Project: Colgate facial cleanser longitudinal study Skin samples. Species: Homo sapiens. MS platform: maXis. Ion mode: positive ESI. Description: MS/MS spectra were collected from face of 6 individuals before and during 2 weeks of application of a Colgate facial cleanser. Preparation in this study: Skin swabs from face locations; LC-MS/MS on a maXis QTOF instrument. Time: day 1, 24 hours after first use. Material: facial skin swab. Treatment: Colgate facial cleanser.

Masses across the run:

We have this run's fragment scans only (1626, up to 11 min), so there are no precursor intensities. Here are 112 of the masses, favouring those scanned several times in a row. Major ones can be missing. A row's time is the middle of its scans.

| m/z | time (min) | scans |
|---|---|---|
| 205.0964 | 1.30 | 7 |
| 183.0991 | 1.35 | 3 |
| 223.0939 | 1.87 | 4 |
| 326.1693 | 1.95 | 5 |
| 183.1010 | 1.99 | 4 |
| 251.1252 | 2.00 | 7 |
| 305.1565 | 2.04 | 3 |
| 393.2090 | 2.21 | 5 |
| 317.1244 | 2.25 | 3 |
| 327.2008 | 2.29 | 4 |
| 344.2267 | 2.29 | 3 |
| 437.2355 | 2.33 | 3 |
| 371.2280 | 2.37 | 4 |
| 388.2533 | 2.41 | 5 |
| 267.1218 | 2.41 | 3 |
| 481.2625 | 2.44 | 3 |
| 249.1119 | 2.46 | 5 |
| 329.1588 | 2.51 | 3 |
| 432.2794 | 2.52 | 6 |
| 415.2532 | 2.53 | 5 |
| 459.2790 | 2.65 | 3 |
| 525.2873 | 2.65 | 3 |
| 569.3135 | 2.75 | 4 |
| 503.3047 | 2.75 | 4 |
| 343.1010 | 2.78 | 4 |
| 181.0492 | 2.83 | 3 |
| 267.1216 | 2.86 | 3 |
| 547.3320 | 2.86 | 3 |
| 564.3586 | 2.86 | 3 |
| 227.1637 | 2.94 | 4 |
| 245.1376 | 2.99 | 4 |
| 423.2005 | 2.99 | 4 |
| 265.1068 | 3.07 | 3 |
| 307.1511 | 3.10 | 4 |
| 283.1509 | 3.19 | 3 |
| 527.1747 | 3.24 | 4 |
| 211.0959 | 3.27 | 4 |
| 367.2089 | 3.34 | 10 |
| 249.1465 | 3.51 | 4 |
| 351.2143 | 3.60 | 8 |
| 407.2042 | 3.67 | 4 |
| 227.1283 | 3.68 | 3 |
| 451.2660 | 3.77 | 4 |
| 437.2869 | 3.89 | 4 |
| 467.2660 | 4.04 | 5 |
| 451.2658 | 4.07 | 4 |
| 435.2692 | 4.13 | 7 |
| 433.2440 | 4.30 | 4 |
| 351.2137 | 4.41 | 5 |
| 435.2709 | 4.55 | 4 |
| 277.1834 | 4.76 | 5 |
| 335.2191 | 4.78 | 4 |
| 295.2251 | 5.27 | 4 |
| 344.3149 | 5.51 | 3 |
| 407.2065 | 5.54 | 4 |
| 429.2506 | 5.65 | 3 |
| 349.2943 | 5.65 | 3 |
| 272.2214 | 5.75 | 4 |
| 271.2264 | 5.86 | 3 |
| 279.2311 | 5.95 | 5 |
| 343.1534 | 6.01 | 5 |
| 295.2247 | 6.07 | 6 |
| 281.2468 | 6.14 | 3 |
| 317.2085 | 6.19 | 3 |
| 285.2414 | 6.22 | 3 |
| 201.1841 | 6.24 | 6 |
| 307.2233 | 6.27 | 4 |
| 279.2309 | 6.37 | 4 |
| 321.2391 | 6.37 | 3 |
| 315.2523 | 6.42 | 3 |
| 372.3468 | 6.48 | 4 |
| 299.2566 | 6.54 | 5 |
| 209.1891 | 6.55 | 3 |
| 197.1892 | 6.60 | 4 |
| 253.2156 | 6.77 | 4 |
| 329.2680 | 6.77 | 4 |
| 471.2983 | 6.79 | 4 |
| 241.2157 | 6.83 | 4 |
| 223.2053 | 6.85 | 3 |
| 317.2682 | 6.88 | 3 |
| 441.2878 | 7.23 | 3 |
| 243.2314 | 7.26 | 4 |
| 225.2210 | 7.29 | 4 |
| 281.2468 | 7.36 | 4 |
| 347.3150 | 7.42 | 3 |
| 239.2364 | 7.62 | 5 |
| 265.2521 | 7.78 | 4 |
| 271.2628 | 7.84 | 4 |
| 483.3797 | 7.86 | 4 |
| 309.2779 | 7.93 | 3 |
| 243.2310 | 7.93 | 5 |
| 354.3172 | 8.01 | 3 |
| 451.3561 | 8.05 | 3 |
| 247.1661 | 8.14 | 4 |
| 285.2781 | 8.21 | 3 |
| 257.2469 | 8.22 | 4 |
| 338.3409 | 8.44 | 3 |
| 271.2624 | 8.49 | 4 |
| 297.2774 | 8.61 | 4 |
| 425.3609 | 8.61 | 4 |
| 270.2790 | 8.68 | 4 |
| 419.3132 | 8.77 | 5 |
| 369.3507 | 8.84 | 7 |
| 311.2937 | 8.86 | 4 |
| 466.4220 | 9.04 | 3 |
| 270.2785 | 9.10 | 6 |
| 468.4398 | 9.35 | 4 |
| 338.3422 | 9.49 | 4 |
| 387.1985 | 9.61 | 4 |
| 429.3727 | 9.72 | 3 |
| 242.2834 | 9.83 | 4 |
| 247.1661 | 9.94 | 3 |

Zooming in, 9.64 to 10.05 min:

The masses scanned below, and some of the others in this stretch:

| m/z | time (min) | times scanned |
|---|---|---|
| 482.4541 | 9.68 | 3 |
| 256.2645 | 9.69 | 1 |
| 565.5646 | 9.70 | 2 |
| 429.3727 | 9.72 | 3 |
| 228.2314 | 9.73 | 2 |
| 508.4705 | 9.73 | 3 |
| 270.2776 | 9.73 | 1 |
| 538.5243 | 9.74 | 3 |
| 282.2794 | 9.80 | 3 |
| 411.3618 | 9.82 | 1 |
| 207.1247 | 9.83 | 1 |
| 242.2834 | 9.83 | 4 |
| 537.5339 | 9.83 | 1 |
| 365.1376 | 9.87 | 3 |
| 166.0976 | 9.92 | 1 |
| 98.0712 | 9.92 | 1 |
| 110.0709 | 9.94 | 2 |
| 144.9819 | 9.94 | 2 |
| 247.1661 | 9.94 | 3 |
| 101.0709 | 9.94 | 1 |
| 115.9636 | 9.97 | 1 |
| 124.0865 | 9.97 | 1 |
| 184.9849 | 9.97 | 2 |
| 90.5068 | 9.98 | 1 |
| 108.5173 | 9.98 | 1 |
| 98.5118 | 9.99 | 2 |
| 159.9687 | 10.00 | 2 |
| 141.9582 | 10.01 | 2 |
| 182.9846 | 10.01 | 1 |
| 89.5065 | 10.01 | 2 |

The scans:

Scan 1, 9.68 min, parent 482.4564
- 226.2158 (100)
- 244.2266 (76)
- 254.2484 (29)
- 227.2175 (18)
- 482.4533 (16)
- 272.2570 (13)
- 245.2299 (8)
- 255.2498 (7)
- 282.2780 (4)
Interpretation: Ion C30H60NO3+, likely [M+H]+ of C30H59NO3; structure open. (p = 0.99).
Structure candidates for C30H59NO3 [M+H]+, most likely first:
CCCCCCCCCCCCCCCC(=O)OCCNC(=O)CCCCCCCCCCC (in silico), p=0.16
something else, p=0.84

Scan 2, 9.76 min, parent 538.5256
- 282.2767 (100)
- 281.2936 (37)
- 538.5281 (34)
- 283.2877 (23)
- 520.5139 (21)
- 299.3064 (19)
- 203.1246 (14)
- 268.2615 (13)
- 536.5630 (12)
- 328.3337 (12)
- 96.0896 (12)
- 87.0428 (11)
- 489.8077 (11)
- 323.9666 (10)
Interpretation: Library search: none. No formula scored well. Precursor loses H2O to 520.5139. Low-mass fragments fit 87.0428 C4H7O2+.

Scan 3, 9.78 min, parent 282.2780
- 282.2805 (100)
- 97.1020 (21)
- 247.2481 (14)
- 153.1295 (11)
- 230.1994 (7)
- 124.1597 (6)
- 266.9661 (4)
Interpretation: The ion is C18H36NO+.

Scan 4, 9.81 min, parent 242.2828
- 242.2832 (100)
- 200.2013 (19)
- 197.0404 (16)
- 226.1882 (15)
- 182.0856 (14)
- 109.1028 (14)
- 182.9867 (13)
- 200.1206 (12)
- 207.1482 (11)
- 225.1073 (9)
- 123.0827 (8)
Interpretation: Best ion formula, uncertain: C16H36N+. This scan alone may not settle the call.

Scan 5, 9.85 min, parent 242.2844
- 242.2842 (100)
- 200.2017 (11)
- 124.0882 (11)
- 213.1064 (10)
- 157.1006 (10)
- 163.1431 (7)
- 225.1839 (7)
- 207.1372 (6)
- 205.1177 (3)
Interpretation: Best ion formula, uncertain: C16H36N+.

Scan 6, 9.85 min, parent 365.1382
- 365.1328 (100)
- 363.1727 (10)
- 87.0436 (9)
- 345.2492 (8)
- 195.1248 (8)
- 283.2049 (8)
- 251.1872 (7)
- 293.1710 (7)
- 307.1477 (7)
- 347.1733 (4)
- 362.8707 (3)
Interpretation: Best ion formula, uncertain: C20H22NaO5+. This ion alone may not settle the call.

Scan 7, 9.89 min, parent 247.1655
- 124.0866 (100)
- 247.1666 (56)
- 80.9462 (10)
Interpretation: Best ion formula, uncertain: C12H19N6+. (p = 0.57)

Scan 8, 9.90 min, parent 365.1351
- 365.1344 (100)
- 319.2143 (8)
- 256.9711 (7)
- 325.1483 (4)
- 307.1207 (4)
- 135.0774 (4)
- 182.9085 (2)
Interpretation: Best ion formula, uncertain: C20H22NaO5+. This ion alone may not settle the call.

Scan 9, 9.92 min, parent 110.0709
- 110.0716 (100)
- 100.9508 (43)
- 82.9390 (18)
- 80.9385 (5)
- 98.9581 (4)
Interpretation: Best ion formula, uncertain: C5H8N3+. This scan alone may not settle the call.

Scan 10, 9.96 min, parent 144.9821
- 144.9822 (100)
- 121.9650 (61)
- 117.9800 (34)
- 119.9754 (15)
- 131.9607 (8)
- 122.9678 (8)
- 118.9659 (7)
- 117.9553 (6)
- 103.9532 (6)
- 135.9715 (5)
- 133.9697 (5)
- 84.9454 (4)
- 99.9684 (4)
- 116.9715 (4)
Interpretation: Reads as inorganic or metal-containing ion. (p = 0.80)

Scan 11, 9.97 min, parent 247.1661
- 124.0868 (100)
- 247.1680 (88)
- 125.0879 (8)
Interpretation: The ion is C12H19N6+. This scan alone may not settle the call. (p = 0.97)

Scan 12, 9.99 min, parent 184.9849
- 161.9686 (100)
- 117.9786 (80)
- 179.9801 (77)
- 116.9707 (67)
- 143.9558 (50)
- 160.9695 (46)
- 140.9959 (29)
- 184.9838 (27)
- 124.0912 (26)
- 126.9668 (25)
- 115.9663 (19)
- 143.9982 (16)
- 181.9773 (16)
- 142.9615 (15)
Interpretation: Reads as inorganic or metal-containing ion. (p = 0.80)

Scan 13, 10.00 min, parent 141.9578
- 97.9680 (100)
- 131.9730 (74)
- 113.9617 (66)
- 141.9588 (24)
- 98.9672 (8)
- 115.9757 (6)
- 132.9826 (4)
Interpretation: Reads as inorganic or metal-containing ion. (p = 0.80)

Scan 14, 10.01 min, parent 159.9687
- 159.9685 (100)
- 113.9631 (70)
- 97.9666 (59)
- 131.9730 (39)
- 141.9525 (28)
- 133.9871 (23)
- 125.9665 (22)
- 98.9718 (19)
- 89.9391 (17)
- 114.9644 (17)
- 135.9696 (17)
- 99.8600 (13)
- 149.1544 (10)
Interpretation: Best ion formula, uncertain: C4H2NO4S+. This scan alone may not settle the call.

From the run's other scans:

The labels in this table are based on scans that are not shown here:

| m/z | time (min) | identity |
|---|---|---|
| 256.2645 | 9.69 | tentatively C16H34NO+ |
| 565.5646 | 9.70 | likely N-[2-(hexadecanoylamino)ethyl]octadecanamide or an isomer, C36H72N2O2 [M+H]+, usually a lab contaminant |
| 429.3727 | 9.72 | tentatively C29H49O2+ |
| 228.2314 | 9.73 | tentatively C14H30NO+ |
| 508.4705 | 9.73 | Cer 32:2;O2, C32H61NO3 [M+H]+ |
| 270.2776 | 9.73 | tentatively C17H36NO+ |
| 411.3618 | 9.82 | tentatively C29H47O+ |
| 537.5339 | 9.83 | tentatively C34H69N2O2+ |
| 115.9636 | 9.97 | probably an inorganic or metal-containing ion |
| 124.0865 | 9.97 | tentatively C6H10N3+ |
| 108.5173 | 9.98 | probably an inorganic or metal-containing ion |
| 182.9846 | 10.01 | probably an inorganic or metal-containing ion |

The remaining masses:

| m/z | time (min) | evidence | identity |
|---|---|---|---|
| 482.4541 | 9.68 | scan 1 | probably C30H59NO3 [M+H]+ |
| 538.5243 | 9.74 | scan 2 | unassigned |
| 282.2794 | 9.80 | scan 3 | probably C18H36NO+ |
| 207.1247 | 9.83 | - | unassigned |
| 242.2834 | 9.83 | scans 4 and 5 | tentatively C16H36N+ |
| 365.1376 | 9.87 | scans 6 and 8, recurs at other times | tentatively C20H22NaO5+ (perhaps background, or a peak's tail) |
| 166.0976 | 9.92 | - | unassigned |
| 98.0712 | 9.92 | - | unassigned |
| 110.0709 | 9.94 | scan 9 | tentatively C5H8N3+ |
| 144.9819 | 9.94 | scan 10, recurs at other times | probably an inorganic or metal-containing ion (perhaps background, or a peak's tail) |
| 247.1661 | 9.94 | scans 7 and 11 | tentatively C12H19N6+ |
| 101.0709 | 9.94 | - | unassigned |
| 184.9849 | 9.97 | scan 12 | probably an inorganic or metal-containing ion |
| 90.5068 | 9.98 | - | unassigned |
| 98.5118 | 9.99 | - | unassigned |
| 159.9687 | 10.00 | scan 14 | tentatively C4H2NO4S+ |
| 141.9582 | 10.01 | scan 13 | probably an inorganic or metal-containing ion |
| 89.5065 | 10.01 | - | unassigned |